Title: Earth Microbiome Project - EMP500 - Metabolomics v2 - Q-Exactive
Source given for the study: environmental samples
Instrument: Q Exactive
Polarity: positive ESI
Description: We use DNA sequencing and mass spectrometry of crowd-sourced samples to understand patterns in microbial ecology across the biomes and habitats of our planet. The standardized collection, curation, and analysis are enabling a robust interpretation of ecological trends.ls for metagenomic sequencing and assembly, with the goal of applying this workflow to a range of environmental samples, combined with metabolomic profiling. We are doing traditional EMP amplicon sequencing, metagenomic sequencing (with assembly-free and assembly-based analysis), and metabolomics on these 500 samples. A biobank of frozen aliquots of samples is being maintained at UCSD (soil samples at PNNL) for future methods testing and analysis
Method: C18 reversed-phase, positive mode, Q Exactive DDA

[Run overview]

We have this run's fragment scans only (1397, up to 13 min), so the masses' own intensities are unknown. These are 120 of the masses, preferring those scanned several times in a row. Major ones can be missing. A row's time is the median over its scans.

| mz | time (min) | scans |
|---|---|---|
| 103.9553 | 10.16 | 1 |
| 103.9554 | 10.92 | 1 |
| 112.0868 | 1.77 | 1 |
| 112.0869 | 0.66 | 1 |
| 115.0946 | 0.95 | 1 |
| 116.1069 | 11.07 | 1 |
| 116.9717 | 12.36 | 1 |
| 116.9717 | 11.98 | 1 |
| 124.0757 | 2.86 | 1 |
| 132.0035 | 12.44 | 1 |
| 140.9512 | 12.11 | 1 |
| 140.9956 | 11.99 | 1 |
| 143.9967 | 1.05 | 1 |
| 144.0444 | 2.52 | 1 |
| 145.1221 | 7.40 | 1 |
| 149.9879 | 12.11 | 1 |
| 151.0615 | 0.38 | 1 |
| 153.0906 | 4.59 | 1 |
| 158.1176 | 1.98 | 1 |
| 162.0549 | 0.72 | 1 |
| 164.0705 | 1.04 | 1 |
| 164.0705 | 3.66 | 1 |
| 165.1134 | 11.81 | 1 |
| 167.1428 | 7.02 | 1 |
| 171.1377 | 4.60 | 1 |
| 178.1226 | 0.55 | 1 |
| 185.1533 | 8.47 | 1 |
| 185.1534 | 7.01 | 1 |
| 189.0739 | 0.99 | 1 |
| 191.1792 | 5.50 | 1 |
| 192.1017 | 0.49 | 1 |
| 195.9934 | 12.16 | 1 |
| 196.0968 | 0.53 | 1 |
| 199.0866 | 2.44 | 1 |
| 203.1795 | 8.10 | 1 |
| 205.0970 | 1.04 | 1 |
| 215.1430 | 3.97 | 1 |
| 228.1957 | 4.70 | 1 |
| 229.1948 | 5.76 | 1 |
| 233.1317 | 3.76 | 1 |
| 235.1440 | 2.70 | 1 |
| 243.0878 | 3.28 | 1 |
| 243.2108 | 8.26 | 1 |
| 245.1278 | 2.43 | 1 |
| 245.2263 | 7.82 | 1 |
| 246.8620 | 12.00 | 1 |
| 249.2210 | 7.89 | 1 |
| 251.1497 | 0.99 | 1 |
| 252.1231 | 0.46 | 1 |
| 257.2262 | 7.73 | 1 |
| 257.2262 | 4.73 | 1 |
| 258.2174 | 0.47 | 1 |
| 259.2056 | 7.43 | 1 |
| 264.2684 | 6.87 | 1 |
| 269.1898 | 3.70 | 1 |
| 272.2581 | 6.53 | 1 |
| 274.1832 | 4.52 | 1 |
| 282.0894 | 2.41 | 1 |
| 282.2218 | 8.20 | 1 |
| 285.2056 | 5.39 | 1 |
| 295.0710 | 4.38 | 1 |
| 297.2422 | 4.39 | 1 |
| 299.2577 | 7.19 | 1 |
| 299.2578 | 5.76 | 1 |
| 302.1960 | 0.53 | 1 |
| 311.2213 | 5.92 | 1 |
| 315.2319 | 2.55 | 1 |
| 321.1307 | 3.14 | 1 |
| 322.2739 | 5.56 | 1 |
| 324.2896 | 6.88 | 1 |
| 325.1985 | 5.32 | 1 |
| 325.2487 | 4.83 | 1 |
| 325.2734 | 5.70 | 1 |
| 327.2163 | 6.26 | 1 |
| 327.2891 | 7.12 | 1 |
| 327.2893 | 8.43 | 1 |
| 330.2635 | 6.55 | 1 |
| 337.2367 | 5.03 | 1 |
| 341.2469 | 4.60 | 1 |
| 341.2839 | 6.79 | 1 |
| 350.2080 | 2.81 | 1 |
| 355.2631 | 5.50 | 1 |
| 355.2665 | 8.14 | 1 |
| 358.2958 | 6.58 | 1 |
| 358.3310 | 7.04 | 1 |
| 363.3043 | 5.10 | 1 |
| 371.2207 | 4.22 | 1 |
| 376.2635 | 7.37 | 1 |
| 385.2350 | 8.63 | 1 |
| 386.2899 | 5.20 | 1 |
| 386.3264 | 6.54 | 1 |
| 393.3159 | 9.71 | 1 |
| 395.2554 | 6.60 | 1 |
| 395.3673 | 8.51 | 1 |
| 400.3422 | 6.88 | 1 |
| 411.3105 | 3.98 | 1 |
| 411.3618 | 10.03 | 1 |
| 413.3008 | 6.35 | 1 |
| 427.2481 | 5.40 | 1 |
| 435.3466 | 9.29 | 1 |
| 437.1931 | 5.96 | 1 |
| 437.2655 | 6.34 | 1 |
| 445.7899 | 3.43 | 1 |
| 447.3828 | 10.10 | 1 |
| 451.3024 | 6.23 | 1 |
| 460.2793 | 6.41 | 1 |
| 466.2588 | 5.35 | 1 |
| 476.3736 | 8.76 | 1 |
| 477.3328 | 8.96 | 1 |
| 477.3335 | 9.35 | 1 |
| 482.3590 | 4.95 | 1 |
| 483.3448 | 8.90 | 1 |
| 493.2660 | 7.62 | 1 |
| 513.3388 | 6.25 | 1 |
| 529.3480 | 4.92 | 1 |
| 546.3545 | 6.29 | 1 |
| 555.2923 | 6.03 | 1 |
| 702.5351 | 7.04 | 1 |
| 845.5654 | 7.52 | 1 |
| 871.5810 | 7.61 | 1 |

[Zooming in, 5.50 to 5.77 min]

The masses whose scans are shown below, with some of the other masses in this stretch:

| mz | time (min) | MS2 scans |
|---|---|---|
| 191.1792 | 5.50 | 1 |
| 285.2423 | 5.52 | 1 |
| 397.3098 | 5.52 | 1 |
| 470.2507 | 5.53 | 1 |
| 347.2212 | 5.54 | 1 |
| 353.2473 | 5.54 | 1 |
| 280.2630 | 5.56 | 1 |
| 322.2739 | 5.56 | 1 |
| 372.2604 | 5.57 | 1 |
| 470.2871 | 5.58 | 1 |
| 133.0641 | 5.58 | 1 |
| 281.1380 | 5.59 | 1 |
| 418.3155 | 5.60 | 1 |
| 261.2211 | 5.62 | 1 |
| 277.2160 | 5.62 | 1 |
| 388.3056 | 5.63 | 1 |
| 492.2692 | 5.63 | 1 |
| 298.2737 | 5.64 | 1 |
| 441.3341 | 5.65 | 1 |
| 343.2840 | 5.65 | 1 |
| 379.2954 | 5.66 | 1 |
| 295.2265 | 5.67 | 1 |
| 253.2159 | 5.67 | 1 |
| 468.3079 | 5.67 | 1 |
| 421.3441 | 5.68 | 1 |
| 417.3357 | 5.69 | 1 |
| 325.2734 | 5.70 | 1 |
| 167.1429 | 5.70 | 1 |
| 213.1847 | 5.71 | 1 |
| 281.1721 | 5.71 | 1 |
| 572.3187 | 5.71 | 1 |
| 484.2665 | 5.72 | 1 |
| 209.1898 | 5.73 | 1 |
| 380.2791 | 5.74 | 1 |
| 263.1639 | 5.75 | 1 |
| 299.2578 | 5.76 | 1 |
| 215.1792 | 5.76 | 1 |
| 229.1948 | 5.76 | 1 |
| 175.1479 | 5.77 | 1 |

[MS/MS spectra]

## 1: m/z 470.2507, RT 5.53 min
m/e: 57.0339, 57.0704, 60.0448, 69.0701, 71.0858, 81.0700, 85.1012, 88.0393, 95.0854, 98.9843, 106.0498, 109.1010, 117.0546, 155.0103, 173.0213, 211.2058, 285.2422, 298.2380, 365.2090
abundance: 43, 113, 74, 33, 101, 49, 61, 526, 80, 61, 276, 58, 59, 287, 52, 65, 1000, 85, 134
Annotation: Tentatively the lipid LPS 14:0 (C20H40NO9P, [M+H]+). (p = 0.59).
Fragment ions: m/z 57.0339 C3H5O+; m/z 57.0704 C4H9+; m/z 60.0448 C2H6NO+; m/z 71.0858 C5H11+; m/z 81.0700 C6H9+; m/z 85.1012 C6H13+; m/z 88.0393 C3H6NO2+; m/z 95.0854 C7H11+; m/z 98.9843 H4O4P+; m/z 106.0498 C3H8NO3+; m/z 109.1010 C8H13+; m/z 117.0546 C5H9O3+; m/z 155.0103 C3H8O5P+; m/z 173.0213 C3H10O6P+; m/z 211.2058 C14H27O+; m/z 285.2422 C17H33O3+; m/z 298.2380 C17H32NO3+; m/z 365.2090 C17H34O6P+

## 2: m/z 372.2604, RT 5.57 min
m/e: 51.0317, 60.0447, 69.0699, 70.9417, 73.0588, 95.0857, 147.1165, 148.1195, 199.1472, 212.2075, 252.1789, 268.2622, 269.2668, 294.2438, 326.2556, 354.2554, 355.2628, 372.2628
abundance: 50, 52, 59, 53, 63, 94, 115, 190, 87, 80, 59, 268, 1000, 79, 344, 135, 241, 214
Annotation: Neutral losses: CH2O2 to 326.2556. Low-mass fragments fit 147.1165 C11H15+, 95.0857 C7H11+, 69.0699 C5H9+, 60.0447 C2H6NO+.

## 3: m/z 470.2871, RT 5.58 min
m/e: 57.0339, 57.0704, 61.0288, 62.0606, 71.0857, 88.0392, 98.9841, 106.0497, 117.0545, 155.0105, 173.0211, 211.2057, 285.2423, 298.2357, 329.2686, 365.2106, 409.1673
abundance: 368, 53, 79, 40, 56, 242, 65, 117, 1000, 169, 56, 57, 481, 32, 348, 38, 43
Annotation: Tentative composition C21H45NO8P+. This ion alone may not settle the call. (p = 0.80).
Fragment ions: m/z 57.0339 C3H5O+; m/z 57.0704 C4H9+; m/z 61.0288 C2H5O2+; m/z 71.0857 C5H11+; m/z 88.0392 C3H6NO2+; m/z 98.9841 H4O4P+; m/z 106.0497 C3H8NO3+; m/z 117.0545 C5H9O3+; m/z 155.0105 C3H8O5P+; m/z 173.0211 C3H10O6P+; m/z 211.2057 C14H27O+; m/z 285.2423 C17H33O3+; m/z 329.2686 C19H37O4+

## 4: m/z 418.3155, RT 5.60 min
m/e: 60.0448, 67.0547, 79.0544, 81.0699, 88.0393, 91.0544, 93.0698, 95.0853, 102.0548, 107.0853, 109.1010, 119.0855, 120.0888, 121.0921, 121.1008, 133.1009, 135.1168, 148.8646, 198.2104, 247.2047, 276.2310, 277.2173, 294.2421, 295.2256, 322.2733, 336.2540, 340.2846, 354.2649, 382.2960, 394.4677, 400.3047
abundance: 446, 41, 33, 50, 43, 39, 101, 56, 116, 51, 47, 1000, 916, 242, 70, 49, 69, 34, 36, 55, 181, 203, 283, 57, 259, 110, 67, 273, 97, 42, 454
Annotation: Tentative composition C22H44NO6+. (p = 0.62).
Fragment ions: m/z 60.0448 C2H6NO+; m/z 67.0547 C5H7+; m/z 81.0699 C6H9+; m/z 88.0393 C3H6NO2+; m/z 93.0698 C7H9+; m/z 95.0853 C7H11+; m/z 102.0548 C4H8NO2+; m/z 107.0853 C8H11+; m/z 109.1010 C8H13+; m/z 119.0855 C9H11+; m/z 133.1009 C10H13+; m/z 135.1168 C10H15+; m/z 322.2733 C20H36NO2+; m/z 336.2540 C20H34NO3+; m/z 340.2846 C20H38NO3+ (C2H6O3 lost); m/z 382.2960 C22H40NO4+ (2 H2O lost); m/z 400.3047 C22H42NO5+ (H2O lost)

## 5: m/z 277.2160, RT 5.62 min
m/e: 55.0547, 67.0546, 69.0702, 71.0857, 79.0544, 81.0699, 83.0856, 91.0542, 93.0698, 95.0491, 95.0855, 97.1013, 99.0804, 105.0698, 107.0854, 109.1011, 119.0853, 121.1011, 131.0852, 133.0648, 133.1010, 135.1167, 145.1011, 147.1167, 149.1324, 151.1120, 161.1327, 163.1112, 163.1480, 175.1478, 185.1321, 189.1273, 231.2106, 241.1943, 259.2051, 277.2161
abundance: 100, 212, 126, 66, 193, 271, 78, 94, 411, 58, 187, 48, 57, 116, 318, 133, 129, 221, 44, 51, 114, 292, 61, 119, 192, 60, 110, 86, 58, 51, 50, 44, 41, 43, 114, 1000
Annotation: The ion is C18H29O2+. (p = 1.00).
Fragment ions: m/z 55.0547 C4H7+; m/z 67.0546 C5H7+; m/z 69.0702 C5H9+; m/z 71.0857 C5H11+; m/z 79.0544 C6H7+; m/z 81.0699 C6H9+; m/z 83.0856 C6H11+; m/z 91.0542 C7H7+; m/z 93.0698 C7H9+; m/z 95.0491 C6H7O+; m/z 95.0855 C7H11+; m/z 97.1013 C7H13+; m/z 99.0804 C6H11O+; m/z 105.0698 C8H9+; m/z 107.0854 C8H11+; m/z 109.1011 C8H13+; m/z 119.0853 C9H11+; m/z 131.0852 C10H11+; m/z 133.0648 C9H9O+; m/z 133.1010 C10H13+; m/z 135.1167 C10H15+; m/z 145.1011 C11H13+; m/z 147.1167 C11H15+; m/z 149.1324 C11H17+; m/z 151.1120 C10H15O+; m/z 161.1327 C12H17+; m/z 163.1112 C11H15O+; m/z 163.1480 C12H19+; m/z 175.1478 C13H19+; m/z 189.1273 C13H17O+ (C5H12O lost); m/z 231.2106 C17H27+ (CH2O2 lost); m/z 241.1943 C18H25+ (2 H2O lost); m/z 259.2051 C18H27O+ (H2O lost); m/z 277.2161 C18H29O2+ precursor

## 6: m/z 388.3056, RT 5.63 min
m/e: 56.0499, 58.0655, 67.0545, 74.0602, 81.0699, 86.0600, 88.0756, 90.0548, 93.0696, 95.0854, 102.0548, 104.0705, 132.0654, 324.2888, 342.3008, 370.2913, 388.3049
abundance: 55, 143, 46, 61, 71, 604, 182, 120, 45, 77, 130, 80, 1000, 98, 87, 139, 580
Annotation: C21H42NO5+; most likely C21H41NO5 as [M+H]+. No structure assigned. (p = 0.84).
Fragment ions: m/z 56.0499 C3H6N+; m/z 58.0655 C3H8N+; m/z 67.0545 C5H7+; m/z 74.0602 C3H8NO+; m/z 81.0699 C6H9+; m/z 86.0600 C4H8NO+; m/z 88.0756 C4H10NO+; m/z 90.0548 C3H8NO2+; m/z 93.0696 C7H9+; m/z 95.0854 C7H11+; m/z 102.0548 C4H8NO2+; m/z 104.0705 C4H10NO2+; m/z 132.0654 C5H10NO3+; m/z 324.2888 C20H38NO2+ (CH2O2 + H2O lost); m/z 342.3008 C20H40NO3+ (CH2O2 lost); m/z 388.3049 C21H42NO5+ precursor

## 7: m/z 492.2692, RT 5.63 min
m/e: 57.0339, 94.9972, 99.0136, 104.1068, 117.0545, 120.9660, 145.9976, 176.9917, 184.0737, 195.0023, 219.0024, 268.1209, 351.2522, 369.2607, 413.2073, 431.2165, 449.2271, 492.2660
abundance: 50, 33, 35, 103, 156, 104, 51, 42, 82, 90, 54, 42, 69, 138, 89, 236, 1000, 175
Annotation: The ion is C21H44NNaO8P+. (p = 0.99). Class: Glycerophospholipids.
Fragment ions: m/z 57.0339 C3H5O+; m/z 104.1068 C5H14NO+; m/z 117.0545 C5H9O3+; m/z 145.9976 C2H6NNaO3P+; m/z 176.9917 C3H7NaO5P+; m/z 195.0023 C3H9NaO6P+; m/z 219.0024 C5H9NaO6P+; m/z 369.2607 C19H38NaO5+; m/z 431.2165 C19H37NaO7P+ (C2H7NO lost); m/z 449.2271 C19H39NaO8P+ (C2H5N lost); m/z 492.2660 C21H44NNaO8P+ precursor

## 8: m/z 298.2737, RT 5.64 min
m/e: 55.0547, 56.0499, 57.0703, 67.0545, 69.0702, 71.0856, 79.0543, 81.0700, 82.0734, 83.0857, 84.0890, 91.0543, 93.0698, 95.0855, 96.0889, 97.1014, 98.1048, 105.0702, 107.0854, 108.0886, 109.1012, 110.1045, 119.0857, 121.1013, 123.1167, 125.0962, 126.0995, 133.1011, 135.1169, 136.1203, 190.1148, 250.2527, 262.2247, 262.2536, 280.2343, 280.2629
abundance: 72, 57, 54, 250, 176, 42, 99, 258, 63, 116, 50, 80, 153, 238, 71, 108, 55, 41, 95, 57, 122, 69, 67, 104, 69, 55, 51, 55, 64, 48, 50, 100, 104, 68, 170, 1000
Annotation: Level 3: related to SPB 17:1;O2, with +C (+12.0000 Da). Likely C18H35NO2, observed as [M+H]+. The scaffold is a hypothesis.
Fragment ions: m/z 55.0547 C4H7+; m/z 56.0499 C3H6N+; m/z 57.0703 C4H9+; m/z 67.0545 C5H7+; m/z 69.0702 C5H9+; m/z 71.0856 C5H11+; m/z 79.0543 C6H7+; m/z 81.0700 C6H9+; m/z 83.0857 C6H11+; m/z 91.0543 C7H7+; m/z 93.0698 C7H9+; m/z 95.0855 C7H11+; m/z 97.1014 C7H13+; m/z 105.0702 C8H9+; m/z 107.0854 C8H11+; m/z 109.1012 C8H13+; m/z 119.0857 C9H11+; m/z 123.1167 C9H15+; m/z 133.1011 C10H13+; m/z 135.1169 C10H15+; m/z 250.2527 C17H32N+ (CH4O2 lost); m/z 262.2536 C18H32N+ (2 H2O lost); m/z 280.2629 C18H34NO+ (H2O lost)

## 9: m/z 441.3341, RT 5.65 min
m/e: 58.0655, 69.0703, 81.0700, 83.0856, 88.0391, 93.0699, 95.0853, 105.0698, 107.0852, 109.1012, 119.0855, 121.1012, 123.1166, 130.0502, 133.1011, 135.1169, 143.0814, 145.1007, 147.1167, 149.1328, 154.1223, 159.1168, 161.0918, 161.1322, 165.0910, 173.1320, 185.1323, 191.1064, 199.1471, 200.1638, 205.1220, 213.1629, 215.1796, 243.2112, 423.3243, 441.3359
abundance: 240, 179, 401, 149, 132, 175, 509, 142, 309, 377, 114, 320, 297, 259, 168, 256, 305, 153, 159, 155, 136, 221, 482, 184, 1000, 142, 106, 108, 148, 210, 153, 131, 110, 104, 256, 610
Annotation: Tentative composition C29H45O3+. This scan alone may not settle the call. (p = 0.79).
Possible structures for C29H44O3 [M+H]+ (probability): 29% Vatiquinone, CC(C)=CCCC(C)=CCCC(C)=CCCC(C)(O)CCC1=C(C)C(=O)C(C)=C(C)C1=O; 9% 13'-hydroxy-alpha-tocotrienol, CC(=CCCC(C)=CCCC(C)=CCCC1(C)CCc2c(C)c(O)c(C)c(C)c2O1)CO; 4% CC(C)=CCCC(C)=CCCC(C)=CCCC1(C)CCc2c(CO)c(O)c(C)c(C)c2O1; 58% not listed
Fragment ions: m/z 69.0703 C5H9+; m/z 81.0700 C6H9+; m/z 83.0856 C6H11+; m/z 93.0699 C7H9+; m/z 95.0853 C7H11+; m/z 105.0698 C8H9+; m/z 107.0852 C8H11+; m/z 109.1012 C8H13+; m/z 119.0855 C9H11+; m/z 123.1166 C9H15+; m/z 133.1011 C10H13+; m/z 135.1169 C10H15+; m/z 145.1007 C11H13+; m/z 147.1167 C11H15+; m/z 149.1328 C11H17+; m/z 159.1168 C12H15+; m/z 161.1322 C12H17+; m/z 165.0910 C10H13O2+; m/z 173.1320 C13H17+; m/z 185.1323 C14H17+; m/z 191.1064 C12H15O2+; m/z 199.1471 C15H19+; m/z 205.1220 C13H17O2+; m/z 213.1629 C16H21+; m/z 215.1796 C16H23+; m/z 243.2112 C18H27+; m/z 423.3243 C29H43O2+ (H2O lost); m/z 441.3359 C29H45O3+ precursor

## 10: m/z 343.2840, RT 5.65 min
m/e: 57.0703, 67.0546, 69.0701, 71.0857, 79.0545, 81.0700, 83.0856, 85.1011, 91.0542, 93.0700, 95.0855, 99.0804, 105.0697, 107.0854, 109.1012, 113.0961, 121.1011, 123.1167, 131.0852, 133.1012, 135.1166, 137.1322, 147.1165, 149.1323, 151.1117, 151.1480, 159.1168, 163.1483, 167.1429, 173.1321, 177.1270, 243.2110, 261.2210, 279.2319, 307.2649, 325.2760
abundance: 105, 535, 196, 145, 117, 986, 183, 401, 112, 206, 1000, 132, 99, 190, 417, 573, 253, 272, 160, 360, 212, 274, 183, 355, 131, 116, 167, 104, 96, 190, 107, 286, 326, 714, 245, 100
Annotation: Tentatively the lipid FA 18:1;O2 ethyl ester (C20H38O4, [M+H]+). (p = 0.86).
Fragment ions: m/z 57.0703 C4H9+; m/z 67.0546 C5H7+; m/z 69.0701 C5H9+; m/z 71.0857 C5H11+; m/z 79.0545 C6H7+; m/z 81.0700 C6H9+; m/z 83.0856 C6H11+; m/z 85.1011 C6H13+; m/z 91.0542 C7H7+; m/z 93.0700 C7H9+; m/z 95.0855 C7H11+; m/z 99.0804 C6H11O+; m/z 105.0697 C8H9+; m/z 107.0854 C8H11+; m/z 109.1012 C8H13+; m/z 113.0961 C7H13O+; m/z 123.1167 C9H15+; m/z 131.0852 C10H11+; m/z 133.1012 C10H13+; m/z 135.1166 C10H15+; m/z 137.1322 C10H17+; m/z 147.1165 C11H15+; m/z 149.1323 C11H17+; m/z 151.1117 C10H15O+; m/z 151.1480 C11H19+; m/z 159.1168 C12H15+; m/z 163.1483 C12H19+; m/z 167.1429 C11H19O+; m/z 173.1321 C13H17+; m/z 177.1270 C12H17O+; m/z 243.2110 C18H27+; m/z 261.2210 C18H29O+; m/z 279.2319 C18H31O2+

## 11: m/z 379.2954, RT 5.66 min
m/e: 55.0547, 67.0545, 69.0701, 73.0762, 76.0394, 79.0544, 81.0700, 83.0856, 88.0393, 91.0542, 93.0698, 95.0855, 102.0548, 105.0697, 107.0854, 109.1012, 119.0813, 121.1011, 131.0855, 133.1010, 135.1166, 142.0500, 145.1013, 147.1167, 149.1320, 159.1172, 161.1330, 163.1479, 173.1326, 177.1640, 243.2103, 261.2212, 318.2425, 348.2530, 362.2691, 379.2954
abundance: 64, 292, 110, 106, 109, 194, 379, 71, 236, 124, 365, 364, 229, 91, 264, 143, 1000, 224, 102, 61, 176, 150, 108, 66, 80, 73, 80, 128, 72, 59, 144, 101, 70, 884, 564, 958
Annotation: Level 3: related to FA 18:3 amide of asparagine, with +H2 -O (-13.9793 Da). Likely C22H38N2O3, observed as [M+H]+. The link is tentative.
Fragment ions: m/z 55.0547 C4H7+; m/z 67.0545 C5H7+; m/z 69.0701 C5H9+; m/z 73.0762 C3H9N2+; m/z 79.0544 C6H7+; m/z 81.0700 C6H9+; m/z 83.0856 C6H11+; m/z 88.0393 C3H6NO2+; m/z 91.0542 C7H7+; m/z 93.0698 C7H9+; m/z 95.0855 C7H11+; m/z 102.0548 C4H8NO2+; m/z 105.0697 C8H9+; m/z 107.0854 C8H11+; m/z 109.1012 C8H13+; m/z 119.0813 C4H11N2O2+; m/z 131.0855 C10H11+; m/z 133.1010 C10H13+; m/z 135.1166 C10H15+; m/z 147.1167 C11H15+; m/z 149.1320 C11H17+; m/z 161.1330 C12H17+; m/z 163.1479 C12H19+; m/z 173.1326 C13H17+; m/z 243.2103 C18H27+; m/z 261.2212 C18H29O+; m/z 348.2530 C21H34NO3+ (CH5N lost); m/z 362.2691 C22H36NO3+ (NH3 lost); m/z 379.2954 C22H39N2O3+ precursor

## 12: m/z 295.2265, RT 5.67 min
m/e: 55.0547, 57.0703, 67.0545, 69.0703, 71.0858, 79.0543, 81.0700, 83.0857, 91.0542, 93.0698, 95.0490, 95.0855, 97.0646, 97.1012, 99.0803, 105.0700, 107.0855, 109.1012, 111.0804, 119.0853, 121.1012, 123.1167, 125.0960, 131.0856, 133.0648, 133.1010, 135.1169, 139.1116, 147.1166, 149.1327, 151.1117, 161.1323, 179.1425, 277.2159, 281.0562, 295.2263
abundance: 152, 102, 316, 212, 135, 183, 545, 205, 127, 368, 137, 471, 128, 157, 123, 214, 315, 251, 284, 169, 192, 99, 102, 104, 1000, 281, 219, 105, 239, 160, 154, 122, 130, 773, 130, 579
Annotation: C18H31O3+; most likely C18H30O3 as [M+H]+. No structure assigned. (p = 0.88).
Fragment ions: m/z 55.0547 C4H7+; m/z 57.0703 C4H9+; m/z 67.0545 C5H7+; m/z 69.0703 C5H9+; m/z 71.0858 C5H11+; m/z 79.0543 C6H7+; m/z 81.0700 C6H9+; m/z 83.0857 C6H11+; m/z 91.0542 C7H7+; m/z 93.0698 C7H9+; m/z 95.0490 C6H7O+; m/z 95.0855 C7H11+; m/z 97.0646 C6H9O+; m/z 97.1012 C7H13+; m/z 99.0803 C6H11O+; m/z 105.0700 C8H9+; m/z 107.0855 C8H11+; m/z 109.1012 C8H13+; m/z 111.0804 C7H11O+; m/z 119.0853 C9H11+; m/z 123.1167 C9H15+; m/z 125.0960 C8H13O+; m/z 131.0856 C10H11+; m/z 133.0648 C9H9O+; m/z 133.1010 C10H13+; m/z 135.1169 C10H15+; m/z 139.1116 C9H15O+; m/z 147.1166 C11H15+; m/z 149.1327 C11H17+; m/z 151.1117 C10H15O+; m/z 161.1323 C12H17+; m/z 179.1425 C12H19O+; m/z 277.2159 C18H29O2+ (H2O lost); m/z 295.2263 C18H31O3+ precursor

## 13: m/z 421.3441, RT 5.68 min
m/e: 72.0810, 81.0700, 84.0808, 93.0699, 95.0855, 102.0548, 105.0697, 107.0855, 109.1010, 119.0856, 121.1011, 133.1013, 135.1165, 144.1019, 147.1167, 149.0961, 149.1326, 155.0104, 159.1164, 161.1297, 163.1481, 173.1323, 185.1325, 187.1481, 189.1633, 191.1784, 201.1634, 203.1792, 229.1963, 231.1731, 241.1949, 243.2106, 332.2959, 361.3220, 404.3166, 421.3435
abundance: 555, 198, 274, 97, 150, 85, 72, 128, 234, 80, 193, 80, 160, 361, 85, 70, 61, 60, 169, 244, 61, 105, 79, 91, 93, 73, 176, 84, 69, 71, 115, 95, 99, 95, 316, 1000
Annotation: C25H45N2O3+; most likely C25H44N2O3 as [M+H]+. No structure assigned. (p = 0.85).
Fragment ions: m/z 72.0810 C4H10N+; m/z 81.0700 C6H9+; m/z 84.0808 C5H10N+; m/z 93.0699 C7H9+; m/z 95.0855 C7H11+; m/z 102.0548 C4H8NO2+; m/z 105.0697 C8H9+; m/z 107.0855 C8H11+; m/z 109.1010 C8H13+; m/z 119.0856 C9H11+; m/z 133.1013 C10H13+; m/z 135.1165 C10H15+; m/z 144.1019 C7H14NO2+; m/z 147.1167 C11H15+; m/z 149.0961 C10H13O+; m/z 149.1326 C11H17+; m/z 159.1164 C12H15+; m/z 163.1481 C12H19+; m/z 173.1323 C13H17+; m/z 185.1325 C14H17+; m/z 187.1481 C14H19+; m/z 189.1633 C14H21+; m/z 191.1784 C14H23+; m/z 201.1634 C15H21+; m/z 203.1792 C15H23+; m/z 243.2106 C18H27+; m/z 361.3220 C23H41N2O+ (C2H4O2 lost); m/z 404.3166 C25H42NO3+ (NH3 lost); m/z 421.3435 C25H45N2O3+ precursor

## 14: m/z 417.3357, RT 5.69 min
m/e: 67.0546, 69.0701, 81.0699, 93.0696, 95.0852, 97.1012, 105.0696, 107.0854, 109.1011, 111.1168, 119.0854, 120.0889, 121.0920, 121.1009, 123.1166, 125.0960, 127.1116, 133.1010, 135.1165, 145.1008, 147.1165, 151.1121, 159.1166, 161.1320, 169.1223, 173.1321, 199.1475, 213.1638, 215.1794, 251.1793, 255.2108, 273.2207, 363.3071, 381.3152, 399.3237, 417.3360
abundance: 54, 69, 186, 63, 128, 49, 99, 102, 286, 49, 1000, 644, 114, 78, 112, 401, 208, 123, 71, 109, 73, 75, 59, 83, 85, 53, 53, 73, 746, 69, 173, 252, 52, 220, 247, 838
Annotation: The ion is C27H45O3+. (p = 1.00).
Possible structures for C27H44O3 [M+H]+ (probability): 11% Tigogenin, CC1CCC2(OC1)OC1CC3C4CCC5CC(O)CCC5(C)C4CCC3(C)C1C2C; 8% CC1=C(CCC(C)CO)OC2CC3C4CCC5CC(O)CCC5(C)C4CCC3(C)C12; 81% not listed
Fragment ions: m/z 67.0546 C5H7+; m/z 69.0701 C5H9+; m/z 81.0699 C6H9+; m/z 93.0696 C7H9+; m/z 95.0852 C7H11+; m/z 97.1012 C7H13+; m/z 105.0696 C8H9+; m/z 107.0854 C8H11+; m/z 109.1011 C8H13+; m/z 111.1168 C8H15+; m/z 119.0854 C9H11+; m/z 123.1166 C9H15+; m/z 125.0960 C8H13O+; m/z 127.1116 C8H15O+; m/z 133.1010 C10H13+; m/z 135.1165 C10H15+; m/z 145.1008 C11H13+; m/z 147.1165 C11H15+; m/z 151.1121 C10H15O+; m/z 159.1166 C12H15+; m/z 161.1320 C12H17+; m/z 169.1223 C10H17O2+; m/z 173.1321 C13H17+; m/z 199.1475 C15H19+; m/z 213.1638 C16H21+; m/z 215.1794 C16H23+; m/z 255.2108 C19H27+; m/z 273.2207 C19H29O+; m/z 381.3152 C27H41O+ (2 H2O lost); m/z 417.3360 C27H45O3+ precursor

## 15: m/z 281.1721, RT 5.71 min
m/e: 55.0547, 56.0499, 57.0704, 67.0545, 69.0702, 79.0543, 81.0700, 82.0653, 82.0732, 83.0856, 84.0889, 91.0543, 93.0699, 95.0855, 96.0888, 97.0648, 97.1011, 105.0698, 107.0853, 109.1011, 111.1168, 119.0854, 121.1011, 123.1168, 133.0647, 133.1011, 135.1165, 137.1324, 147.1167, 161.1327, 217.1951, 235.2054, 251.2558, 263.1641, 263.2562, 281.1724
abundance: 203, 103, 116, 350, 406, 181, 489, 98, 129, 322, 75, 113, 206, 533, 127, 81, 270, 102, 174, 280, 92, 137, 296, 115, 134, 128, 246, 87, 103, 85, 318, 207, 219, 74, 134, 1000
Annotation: The ion is C14H26NaO4+. This ion alone may not settle the call. (p = 0.98).
Fragment ions: m/z 55.0547 C4H7+; m/z 57.0704 C4H9+; m/z 67.0545 C5H7+; m/z 69.0702 C5H9+; m/z 79.0543 C6H7+; m/z 81.0700 C6H9+; m/z 83.0856 C6H11+; m/z 91.0543 C7H7+; m/z 93.0699 C7H9+; m/z 95.0855 C7H11+; m/z 97.0648 C6H9O+; m/z 97.1011 C7H13+; m/z 105.0698 C8H9+; m/z 107.0853 C8H11+; m/z 109.1011 C8H13+; m/z 111.1168 C8H15+; m/z 119.0854 C9H11+; m/z 123.1168 C9H15+; m/z 133.0647 C9H9O+; m/z 133.1011 C10H13+; m/z 135.1165 C10H15+; m/z 137.1324 C10H17+; m/z 147.1167 C11H15+; m/z 161.1327 C12H17+; m/z 281.1724 C14H26NaO4+ precursor

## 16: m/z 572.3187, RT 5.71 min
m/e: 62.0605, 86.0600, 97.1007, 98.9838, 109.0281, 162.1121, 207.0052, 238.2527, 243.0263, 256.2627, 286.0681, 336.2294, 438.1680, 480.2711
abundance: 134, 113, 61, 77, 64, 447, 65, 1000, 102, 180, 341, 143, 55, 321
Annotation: Tentative formulas, best first: C25H51NO11P+ 0.57; C30H47NNaO8+ 0.37. Assuming C25H51NO11P+: peaks explained: 480.2711 C22H43NO8P+, 336.2294 C16H35NO4P+, 286.0681 C8H17NO8P+, 256.2627 C16H34NO+, 243.0263 C6H12O8P+, 238.2527 C16H32N+, 207.0052 C6H8O6P+, 162.1121 C7H16NO3+, 109.0281 C6H5O2+, 98.9838 H4O4P+, 97.1007 C7H13+, 86.0600 C4H8NO+, 62.0605 C2H8NO+.

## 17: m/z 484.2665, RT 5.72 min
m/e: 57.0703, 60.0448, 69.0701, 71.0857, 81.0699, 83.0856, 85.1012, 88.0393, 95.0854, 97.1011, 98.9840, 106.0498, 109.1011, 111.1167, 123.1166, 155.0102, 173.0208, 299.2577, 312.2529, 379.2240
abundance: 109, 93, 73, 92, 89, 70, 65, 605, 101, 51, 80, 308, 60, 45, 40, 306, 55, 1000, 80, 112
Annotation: Tentatively the lipid LPS 15:0 (C21H42NO9P, [M+H]+). (p = 0.60).
Fragment ions: m/z 57.0703 C4H9+; m/z 60.0448 C2H6NO+; m/z 69.0701 C5H9+; m/z 71.0857 C5H11+; m/z 81.0699 C6H9+; m/z 83.0856 C6H11+; m/z 85.1012 C6H13+; m/z 88.0393 C3H6NO2+; m/z 95.0854 C7H11+; m/z 97.1011 C7H13+; m/z 98.9840 H4O4P+; m/z 106.0498 C3H8NO3+; m/z 109.1011 C8H13+; m/z 111.1167 C8H15+; m/z 123.1166 C9H15+; m/z 155.0102 C3H8O5P+; m/z 173.0208 C3H10O6P+; m/z 299.2577 C18H35O3+; m/z 312.2529 C18H34NO3+; m/z 379.2240 C18H36O6P+

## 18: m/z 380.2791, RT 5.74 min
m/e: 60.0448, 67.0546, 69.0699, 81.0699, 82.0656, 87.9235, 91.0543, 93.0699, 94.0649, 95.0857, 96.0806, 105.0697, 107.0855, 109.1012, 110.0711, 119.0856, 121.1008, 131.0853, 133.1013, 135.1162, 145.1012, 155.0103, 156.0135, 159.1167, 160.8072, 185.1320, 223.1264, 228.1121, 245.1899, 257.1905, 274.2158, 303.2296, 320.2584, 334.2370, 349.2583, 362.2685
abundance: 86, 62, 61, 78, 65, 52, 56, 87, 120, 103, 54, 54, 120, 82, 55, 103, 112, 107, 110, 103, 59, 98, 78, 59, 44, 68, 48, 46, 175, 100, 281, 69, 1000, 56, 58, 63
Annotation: The ion is C22H38NO4+. (p = 0.99).
Fragment ions: m/z 60.0448 C2H6NO+; m/z 67.0546 C5H7+; m/z 69.0699 C5H9+; m/z 81.0699 C6H9+; m/z 82.0656 C5H8N+; m/z 91.0543 C7H7+; m/z 93.0699 C7H9+; m/z 94.0649 C6H8N+; m/z 95.0857 C7H11+; m/z 96.0806 C6H10N+; m/z 105.0697 C8H9+; m/z 107.0855 C8H11+; m/z 109.1012 C8H13+; m/z 119.0856 C9H11+; m/z 131.0853 C10H11+; m/z 133.1013 C10H13+; m/z 135.1162 C10H15+; m/z 145.1012 C11H13+; m/z 159.1167 C12H15+; m/z 185.1320 C14H17+; m/z 245.1899 C17H25O+; m/z 274.2158 C18H28NO+; m/z 320.2584 C20H34NO2+ (C2H4O2 lost); m/z 334.2370 C20H32NO3+ (C2H6O lost); m/z 362.2685 C22H36NO3+ (H2O lost)

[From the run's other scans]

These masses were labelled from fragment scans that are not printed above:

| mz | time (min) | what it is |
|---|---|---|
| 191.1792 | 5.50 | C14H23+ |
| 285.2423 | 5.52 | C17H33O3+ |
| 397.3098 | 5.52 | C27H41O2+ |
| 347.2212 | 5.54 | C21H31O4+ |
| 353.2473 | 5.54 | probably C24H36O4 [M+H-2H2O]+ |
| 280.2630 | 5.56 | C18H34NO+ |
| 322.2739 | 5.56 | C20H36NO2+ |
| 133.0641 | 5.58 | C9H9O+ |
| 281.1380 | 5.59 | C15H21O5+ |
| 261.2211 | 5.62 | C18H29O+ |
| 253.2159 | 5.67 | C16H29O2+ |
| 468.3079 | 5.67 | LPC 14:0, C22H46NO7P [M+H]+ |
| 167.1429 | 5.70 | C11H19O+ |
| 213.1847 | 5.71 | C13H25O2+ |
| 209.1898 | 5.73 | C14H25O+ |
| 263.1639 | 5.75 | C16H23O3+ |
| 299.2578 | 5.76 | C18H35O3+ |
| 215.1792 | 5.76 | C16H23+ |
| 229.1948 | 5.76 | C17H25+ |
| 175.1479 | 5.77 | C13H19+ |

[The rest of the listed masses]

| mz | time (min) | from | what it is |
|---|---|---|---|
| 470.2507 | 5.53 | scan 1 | tentatively LPS 14:0, C20H40NO9P [M+H]+ |
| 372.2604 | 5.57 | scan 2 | unknown |
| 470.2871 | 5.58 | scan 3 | tentatively C21H45NO8P+ |
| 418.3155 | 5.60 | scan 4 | tentatively C22H44NO6+ |
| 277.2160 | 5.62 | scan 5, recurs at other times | C18H29O2+ (perhaps background, or a peak's tail) |
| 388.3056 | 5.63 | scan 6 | probably C21H41NO5 [M+H]+ |
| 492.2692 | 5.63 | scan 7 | C21H44NNaO8P+ |
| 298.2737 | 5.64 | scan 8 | probably C18H35NO2 [M+H]+ |
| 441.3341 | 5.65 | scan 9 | tentatively C29H45O3+ |
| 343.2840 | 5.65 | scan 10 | tentatively FA 18:1;O2 ethyl ester, C20H38O4 [M+H]+ |
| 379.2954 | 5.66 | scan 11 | probably C22H38N2O3 [M+H]+ |
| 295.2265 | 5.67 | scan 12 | probably C18H30O3 [M+H]+ |
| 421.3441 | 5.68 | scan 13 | probably C25H44N2O3 [M+H]+ |
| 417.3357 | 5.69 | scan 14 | C27H45O3+ |
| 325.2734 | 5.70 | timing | probably [M+H-H2O]+ of the molecule that gives 343.2840 (tentatively FA 18:1;O2 ethyl ester) |
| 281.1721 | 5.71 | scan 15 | probably C14H26NaO4+ |
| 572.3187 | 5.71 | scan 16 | unknown |
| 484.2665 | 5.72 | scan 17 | tentatively LPS 15:0, C21H42NO9P [M+H]+ |
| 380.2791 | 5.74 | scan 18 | C22H38NO4+ |

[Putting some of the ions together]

- At 5.65 min, 2 masses probably come from one molecule, tentatively FA 18:1;O2 ethyl ester (C20H38O4): 343.2840 [M+H]+ and 325.2734 [M+H-H2O]+.